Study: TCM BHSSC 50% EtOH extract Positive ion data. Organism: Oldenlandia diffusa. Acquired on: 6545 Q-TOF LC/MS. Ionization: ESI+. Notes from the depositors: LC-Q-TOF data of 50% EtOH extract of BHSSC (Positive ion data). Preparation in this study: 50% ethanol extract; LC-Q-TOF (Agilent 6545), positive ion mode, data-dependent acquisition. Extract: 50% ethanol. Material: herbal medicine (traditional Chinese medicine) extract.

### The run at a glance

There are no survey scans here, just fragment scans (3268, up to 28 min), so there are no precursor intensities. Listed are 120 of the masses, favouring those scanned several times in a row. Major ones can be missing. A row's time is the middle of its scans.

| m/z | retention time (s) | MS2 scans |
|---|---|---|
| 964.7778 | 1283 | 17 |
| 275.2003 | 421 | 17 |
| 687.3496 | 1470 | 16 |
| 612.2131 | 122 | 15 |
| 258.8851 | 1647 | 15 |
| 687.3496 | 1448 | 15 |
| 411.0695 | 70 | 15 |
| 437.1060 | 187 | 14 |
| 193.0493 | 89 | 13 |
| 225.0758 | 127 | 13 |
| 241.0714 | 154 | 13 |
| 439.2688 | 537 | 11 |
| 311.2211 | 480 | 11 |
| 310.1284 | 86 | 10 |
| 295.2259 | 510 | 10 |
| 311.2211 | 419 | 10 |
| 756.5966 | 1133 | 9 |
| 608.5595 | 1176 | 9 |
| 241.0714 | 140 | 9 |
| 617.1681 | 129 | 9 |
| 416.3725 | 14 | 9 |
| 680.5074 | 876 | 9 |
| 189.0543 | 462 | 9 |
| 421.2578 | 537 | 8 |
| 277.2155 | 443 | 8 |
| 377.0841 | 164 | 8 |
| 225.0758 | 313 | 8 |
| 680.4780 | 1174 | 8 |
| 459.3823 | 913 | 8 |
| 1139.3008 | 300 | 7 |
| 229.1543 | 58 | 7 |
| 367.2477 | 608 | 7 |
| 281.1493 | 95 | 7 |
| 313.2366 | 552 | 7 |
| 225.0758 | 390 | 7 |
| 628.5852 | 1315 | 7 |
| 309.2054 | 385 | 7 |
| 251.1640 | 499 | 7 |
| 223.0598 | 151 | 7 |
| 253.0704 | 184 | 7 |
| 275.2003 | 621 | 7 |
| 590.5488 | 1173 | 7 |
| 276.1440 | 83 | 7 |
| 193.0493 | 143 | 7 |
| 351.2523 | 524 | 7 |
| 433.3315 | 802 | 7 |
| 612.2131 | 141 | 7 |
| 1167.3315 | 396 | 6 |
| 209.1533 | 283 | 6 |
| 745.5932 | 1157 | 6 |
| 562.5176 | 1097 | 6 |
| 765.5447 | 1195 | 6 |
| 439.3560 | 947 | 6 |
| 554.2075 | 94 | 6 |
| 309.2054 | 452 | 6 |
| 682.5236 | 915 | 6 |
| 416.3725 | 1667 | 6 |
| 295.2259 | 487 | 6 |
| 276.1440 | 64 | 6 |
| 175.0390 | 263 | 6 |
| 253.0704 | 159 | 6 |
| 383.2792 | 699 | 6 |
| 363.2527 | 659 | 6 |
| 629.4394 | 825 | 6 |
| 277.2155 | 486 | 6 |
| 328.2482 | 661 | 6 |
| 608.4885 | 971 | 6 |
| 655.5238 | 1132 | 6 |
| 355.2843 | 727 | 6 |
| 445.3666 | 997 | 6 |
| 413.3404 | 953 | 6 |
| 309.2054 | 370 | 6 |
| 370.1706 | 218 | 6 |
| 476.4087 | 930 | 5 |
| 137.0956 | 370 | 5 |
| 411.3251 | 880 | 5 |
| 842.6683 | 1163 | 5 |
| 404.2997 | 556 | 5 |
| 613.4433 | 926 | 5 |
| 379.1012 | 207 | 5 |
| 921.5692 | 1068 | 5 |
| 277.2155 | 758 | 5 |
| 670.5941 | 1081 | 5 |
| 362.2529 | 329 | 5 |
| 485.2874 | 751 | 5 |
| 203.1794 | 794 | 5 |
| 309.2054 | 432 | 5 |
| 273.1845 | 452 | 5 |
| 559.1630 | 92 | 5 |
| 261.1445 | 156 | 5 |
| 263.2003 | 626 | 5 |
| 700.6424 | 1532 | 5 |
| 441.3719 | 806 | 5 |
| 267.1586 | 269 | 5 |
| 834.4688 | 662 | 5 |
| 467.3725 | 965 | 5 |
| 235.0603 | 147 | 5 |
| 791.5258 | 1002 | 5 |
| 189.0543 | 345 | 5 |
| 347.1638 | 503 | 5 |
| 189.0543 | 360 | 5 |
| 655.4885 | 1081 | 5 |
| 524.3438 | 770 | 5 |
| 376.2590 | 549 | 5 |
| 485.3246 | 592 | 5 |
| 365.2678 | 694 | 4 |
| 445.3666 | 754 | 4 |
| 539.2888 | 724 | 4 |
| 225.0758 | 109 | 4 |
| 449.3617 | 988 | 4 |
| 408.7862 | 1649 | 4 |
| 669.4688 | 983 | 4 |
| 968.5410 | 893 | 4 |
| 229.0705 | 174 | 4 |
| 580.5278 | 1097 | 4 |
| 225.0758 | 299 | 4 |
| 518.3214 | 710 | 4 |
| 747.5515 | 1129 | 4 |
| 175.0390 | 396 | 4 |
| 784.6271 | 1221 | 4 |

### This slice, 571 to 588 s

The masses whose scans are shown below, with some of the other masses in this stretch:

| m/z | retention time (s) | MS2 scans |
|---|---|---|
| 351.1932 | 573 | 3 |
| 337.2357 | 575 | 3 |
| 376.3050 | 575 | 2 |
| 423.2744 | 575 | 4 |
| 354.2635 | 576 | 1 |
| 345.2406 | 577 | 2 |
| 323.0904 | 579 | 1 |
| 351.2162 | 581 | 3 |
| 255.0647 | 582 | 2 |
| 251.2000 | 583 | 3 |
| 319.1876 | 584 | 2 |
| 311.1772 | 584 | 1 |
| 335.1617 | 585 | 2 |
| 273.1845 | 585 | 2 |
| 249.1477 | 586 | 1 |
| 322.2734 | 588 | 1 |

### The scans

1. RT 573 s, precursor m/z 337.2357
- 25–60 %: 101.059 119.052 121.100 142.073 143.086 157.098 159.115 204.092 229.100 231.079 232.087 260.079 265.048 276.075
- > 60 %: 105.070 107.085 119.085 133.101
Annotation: Ion formula C20H33O4+; adduct and structure open. Much of the strong signal is not assigned to this ion.

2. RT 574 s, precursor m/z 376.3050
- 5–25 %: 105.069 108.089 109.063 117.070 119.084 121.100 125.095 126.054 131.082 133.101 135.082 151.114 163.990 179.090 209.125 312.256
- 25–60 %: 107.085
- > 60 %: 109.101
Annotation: Tentative composition C20H42NO5+.
Peak assignments:
105.069: C8H9+
107.085: C8H11+
109.063: C7H9O+
109.101: C8H13+
117.070: C9H9+
119.084: C9H11+
125.095: C8H13O+
179.090: C7H15O5+

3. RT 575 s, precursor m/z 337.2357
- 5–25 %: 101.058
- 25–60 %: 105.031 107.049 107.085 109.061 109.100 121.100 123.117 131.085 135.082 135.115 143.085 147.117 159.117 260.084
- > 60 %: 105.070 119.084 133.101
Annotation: Ion formula C20H33O4+; adduct and structure open. Much of the strong signal is not assigned to this ion.

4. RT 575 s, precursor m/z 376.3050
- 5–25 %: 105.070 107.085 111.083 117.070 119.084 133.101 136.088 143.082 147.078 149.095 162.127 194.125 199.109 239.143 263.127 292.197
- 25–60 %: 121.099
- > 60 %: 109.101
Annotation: Tentative composition C20H42NO5+.
Peak assignments:
105.070: C8H9+
107.085: C8H11+
109.101: C8H13+
117.070: C9H9+
149.095: C10H13O+
162.127: C11H16N+

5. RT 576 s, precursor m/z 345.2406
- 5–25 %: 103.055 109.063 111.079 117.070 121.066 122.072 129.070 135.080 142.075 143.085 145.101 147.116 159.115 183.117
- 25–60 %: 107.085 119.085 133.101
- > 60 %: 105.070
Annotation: Tentative composition C22H33O3+.
Peak assignments:
105.070: C8H9+
107.085: C8H11+
111.079: C7H11O+
119.085: C9H11+
122.072: C8H10O+•
135.080: C9H11O+
143.085: C11H11+
145.101: C11H13+
147.116: C11H15+
183.117: C14H15+

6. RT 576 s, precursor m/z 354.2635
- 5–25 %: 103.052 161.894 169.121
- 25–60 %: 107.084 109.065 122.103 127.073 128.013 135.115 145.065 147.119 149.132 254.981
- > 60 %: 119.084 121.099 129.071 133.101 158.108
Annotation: Tentative composition C20H36NO4+.

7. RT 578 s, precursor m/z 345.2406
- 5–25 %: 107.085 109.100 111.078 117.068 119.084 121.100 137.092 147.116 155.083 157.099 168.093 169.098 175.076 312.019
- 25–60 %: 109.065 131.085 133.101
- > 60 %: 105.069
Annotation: Tentative composition C22H33O3+.
Candidates for C22H32O3 [M+H]+, with the chance of each:
23% Metenolone acetate, CC(=O)OC1CCC2C3CCC4CC(=O)C=C(C)C4(C)C3CCC12C
77% not listed
Peak assignments:
105.069: C8H9+
107.085: C8H11+
109.065: C7H9O+
109.100: C8H13+
119.084: C9H11+
131.085: C10H11+
147.116: C11H15+
157.099: C12H13+
168.093: C13H12+•

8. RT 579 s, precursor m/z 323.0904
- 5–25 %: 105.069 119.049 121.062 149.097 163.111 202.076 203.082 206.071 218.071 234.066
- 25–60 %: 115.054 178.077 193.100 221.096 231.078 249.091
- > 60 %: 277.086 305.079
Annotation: Ion C19H15O5+, likely [M+H]+ of C19H14O5; structure open.
Candidates for C19H14O5 [M+H]+, with the chance of each:
31% Tetrangomycin, CC1(O)CC(=O)c2c(ccc3c2C(=O)c2cccc(O)c2C3=O)C1
6% CC1(C)C(=O)C=Cc2c1ccc1c2C(=O)C(=O)c2c(CO)coc2-1
63% not listed
Peak assignments:
105.069: C8H9+
115.054: C9H7+
119.049: C8H7O+
178.077: C14H10+•
193.100: C15H13+
202.076: C16H10+•
206.071: C15H10O+•
218.071: C16H10O+•
234.066: C16H10O2+•
249.091: C17H13O2+ (C2H2O3 lost)
305.079: C19H13O4+ (H2O lost)

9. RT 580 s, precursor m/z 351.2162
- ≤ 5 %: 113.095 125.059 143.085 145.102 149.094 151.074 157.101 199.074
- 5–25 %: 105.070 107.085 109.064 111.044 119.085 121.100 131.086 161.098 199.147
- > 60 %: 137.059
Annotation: Ion C20H31O5+, likely [M+H]+ of C20H30O5; structure open.
Peak assignments:
105.070: C8H9+
107.085: C8H11+
109.064: C7H9O+
111.044: C6H7O2+
113.095: C7H13O+
119.085: C9H11+
131.086: C10H11+
137.059: C8H9O2+
143.085: C11H11+
149.094: C10H13O+
157.101: C12H13+
199.147: C15H19+

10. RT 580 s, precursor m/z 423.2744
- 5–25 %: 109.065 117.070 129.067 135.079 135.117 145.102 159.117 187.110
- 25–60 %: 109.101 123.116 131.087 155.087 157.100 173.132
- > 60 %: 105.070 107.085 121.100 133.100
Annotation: Tentative composition C24H39O6+.
Peak assignments:
105.070: C8H9+
107.085: C8H11+
109.065: C7H9O+
109.101: C8H13+
117.070: C9H9+
123.116: C9H15+
135.079: C9H11O+
157.100: C12H13+
173.132: C13H17+
187.110: C13H15O+

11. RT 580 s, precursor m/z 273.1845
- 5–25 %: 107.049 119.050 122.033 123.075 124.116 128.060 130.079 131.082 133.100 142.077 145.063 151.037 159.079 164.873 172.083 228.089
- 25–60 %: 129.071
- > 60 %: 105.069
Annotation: Tentative composition C18H25O2+.
Peak assignments:
105.069: C8H9+
107.049: C7H7O+
119.050: C8H7O+
142.077: C11H10+•
145.063: C10H9O+

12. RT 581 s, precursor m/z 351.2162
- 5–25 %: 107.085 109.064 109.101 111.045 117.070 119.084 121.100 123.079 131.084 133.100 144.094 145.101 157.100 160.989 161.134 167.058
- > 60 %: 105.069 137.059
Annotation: Ion C20H31O5+, likely [M+H]+ of C20H30O5; structure open.
Peak assignments:
105.069: C8H9+
107.085: C8H11+
109.064: C7H9O+
109.101: C8H13+
119.084: C9H11+
137.059: C8H9O2+
145.101: C11H13+
157.100: C12H13+

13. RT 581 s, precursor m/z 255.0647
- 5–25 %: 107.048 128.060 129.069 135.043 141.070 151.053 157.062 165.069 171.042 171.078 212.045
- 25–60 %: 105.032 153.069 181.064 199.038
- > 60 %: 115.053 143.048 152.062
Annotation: Ion formula C15H11O4+; adduct and structure open.
Peak assignments:
105.032: C7H5O+
107.048: C7H7O+
115.053: C9H7+
135.043: C8H7O2+
141.070: C11H9+
143.048: C10H7O+
151.053: C12H7+
152.062: C12H8+•
153.069: C12H9+
165.069: C13H9+ (C2H2O4 lost)
171.042: C11H7O2+ (C4H4O2 lost)
181.064: C13H9O+ (C2H2O3 lost)
199.038: C12H7O3+ (C3H4O lost)

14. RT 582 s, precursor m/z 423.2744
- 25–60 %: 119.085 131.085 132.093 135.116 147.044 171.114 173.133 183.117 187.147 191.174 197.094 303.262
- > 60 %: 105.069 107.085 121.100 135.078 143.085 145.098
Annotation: Tentative composition C24H39O6+.
Peak assignments:
105.069: C8H9+
107.085: C8H11+
119.085: C9H11+
131.085: C10H11+
132.093: C10H12+•
135.116: C10H15+
143.085: C11H11+
187.147: C14H19+
197.094: C14H13O+

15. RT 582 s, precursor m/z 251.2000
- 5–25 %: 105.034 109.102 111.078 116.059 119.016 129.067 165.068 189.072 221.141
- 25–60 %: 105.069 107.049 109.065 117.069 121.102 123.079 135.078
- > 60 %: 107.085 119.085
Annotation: Ion C16H27O2+, likely [M+H]+ of C16H26O2; structure open.
Peak assignments:
105.069: C8H9+
107.049: C7H7O+
107.085: C8H11+
109.065: C7H9O+
117.069: C9H9+
119.085: C9H11+
123.079: C8H11O+

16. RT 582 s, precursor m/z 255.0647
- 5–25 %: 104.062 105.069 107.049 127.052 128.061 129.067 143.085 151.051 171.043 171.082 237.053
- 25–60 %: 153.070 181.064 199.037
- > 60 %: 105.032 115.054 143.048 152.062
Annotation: Ion C15H11O4+, likely [M+H]+ of C15H10O4; structure open.
Peak assignments:
107.049: C7H7O+
115.054: C9H7+
128.061: C10H8+•
143.048: C10H7O+
152.062: C12H8+•
153.070: C12H9+
171.043: C11H7O2+ (C4H4O2 lost)
181.064: C13H9O+ (C2H2O3 lost)
237.053: C15H9O3+ (H2O lost)

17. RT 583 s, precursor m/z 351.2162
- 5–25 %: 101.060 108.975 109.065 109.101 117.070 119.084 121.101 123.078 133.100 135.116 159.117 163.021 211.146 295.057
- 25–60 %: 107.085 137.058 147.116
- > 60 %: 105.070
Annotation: Ion formula C20H31O5+; adduct and structure open.
Peak assignments:
101.060: C5H9O2+
105.070: C8H9+
107.085: C8H11+
109.101: C8H13+
117.070: C9H9+
135.116: C10H15+
137.058: C8H9O2+
147.116: C11H15+
159.117: C12H15+

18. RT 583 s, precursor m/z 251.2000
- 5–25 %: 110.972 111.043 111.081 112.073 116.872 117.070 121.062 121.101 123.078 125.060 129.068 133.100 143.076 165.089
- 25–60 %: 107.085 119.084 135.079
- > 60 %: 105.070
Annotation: Ion formula C16H27O2+; adduct and structure open.
Peak assignments:
105.070: C8H9+
107.085: C8H11+
111.043: C6H7O2+
117.070: C9H9+
119.084: C9H11+
165.089: C10H13O2+ (C6H14 lost)

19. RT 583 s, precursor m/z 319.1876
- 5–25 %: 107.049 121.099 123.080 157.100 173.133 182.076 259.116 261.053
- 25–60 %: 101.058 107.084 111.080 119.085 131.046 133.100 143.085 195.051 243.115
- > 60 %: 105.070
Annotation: Tentative composition C17H28NaO4+.
Peak assignments:
105.070: C8H9+
107.049: C7H7O+
107.084: C8H11+
111.080: C7H11O+
119.085: C9H11+
123.080: C8H11O+
131.046: C7H8NaO+
143.085: C11H11+
157.100: C12H13+
173.133: C13H17+

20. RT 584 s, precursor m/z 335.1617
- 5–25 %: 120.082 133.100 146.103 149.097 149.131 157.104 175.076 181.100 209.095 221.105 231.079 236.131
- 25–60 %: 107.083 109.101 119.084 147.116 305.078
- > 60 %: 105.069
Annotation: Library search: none. No confident formula. Small ions: 147.116 C11H15+, 109.101 C8H13+, 105.069 C8H9+.

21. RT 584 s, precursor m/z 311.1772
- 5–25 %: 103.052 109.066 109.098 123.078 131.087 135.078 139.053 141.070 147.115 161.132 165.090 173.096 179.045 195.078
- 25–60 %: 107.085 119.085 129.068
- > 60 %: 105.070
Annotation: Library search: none. No confident formula. Small ions: 161.132 C12H17+, 141.070 C11H9+, 119.085 C9H11+, 107.085 C8H11+, 105.070 C8H9+.

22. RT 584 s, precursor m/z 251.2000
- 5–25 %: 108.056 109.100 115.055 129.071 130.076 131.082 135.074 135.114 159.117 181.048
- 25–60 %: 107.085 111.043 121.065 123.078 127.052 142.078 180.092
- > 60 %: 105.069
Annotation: Tentative composition C16H27O2+.

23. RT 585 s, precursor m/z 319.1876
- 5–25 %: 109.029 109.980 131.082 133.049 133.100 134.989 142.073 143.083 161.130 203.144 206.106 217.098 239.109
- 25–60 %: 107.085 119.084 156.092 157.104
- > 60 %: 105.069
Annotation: Tentative composition C17H28NaO4+.
Peak assignments:
105.069: C8H9+
107.085: C8H11+
133.049: C5H9O4+
156.092: C12H12+•

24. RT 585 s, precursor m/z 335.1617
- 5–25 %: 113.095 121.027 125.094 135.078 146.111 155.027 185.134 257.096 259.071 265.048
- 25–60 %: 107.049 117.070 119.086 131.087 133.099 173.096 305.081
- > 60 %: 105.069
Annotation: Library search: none. No confident formula. Small ions: 119.086 C9H11+, 107.049 C7H7O+, 105.069 C8H9+.

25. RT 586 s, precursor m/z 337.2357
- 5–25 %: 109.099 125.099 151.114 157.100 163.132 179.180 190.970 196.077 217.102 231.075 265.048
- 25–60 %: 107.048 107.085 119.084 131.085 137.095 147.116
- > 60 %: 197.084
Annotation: Tentative composition C20H33O4+. Much of the strong signal is not assigned to this ion.

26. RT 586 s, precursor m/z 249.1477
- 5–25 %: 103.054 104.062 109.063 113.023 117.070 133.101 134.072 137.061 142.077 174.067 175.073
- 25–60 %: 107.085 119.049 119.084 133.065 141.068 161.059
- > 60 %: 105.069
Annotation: Ion C15H21O3+, likely [M+H]+ of C15H20O3; structure open.
Candidates for C15H20O3 [M+H]+, with the chance of each:
12% Amiloxate, COc1ccc(C=CC(=O)OCCC(C)C)cc1
88% not listed
Peak assignments:
103.054: C8H7+
104.062: C8H8+•
105.069: C8H9+
107.085: C8H11+
113.023: C5H5O3+
117.070: C9H9+
119.049: C8H7O+
119.084: C9H11+
133.065: C9H9O+
134.072: C9H10O+•
142.077: C11H10+•
161.059: C10H9O2+ (C5H12O lost)
174.067: C11H10O2+•

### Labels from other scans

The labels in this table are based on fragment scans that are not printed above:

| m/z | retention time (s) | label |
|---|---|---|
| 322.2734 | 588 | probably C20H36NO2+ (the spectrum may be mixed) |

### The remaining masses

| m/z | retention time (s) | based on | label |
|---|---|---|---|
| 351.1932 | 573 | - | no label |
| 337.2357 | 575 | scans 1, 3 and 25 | probably C20H33O4+ (the spectrum may be mixed) |
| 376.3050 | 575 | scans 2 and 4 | tentatively C20H42NO5+ |
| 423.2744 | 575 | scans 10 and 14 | tentatively C24H39O6+ |
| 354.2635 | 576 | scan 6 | tentatively C20H36NO4+ |
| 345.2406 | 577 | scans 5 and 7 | tentatively C22H33O3+ |
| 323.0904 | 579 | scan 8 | probably C19H14O5 [M+H]+ |
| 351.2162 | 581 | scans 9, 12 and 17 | probably C20H30O5 [M+H]+ |
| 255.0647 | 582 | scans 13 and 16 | probably C15H10O4 [M+H]+ |
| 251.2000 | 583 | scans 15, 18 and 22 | probably C16H26O2 [M+H]+ |
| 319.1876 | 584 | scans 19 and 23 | tentatively C17H28NaO4+ |
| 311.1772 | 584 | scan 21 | no label |
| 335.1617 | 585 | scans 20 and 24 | no label |
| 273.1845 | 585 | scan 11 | tentatively C18H25O2+ |
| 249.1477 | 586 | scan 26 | probably C15H20O3 [M+H]+ |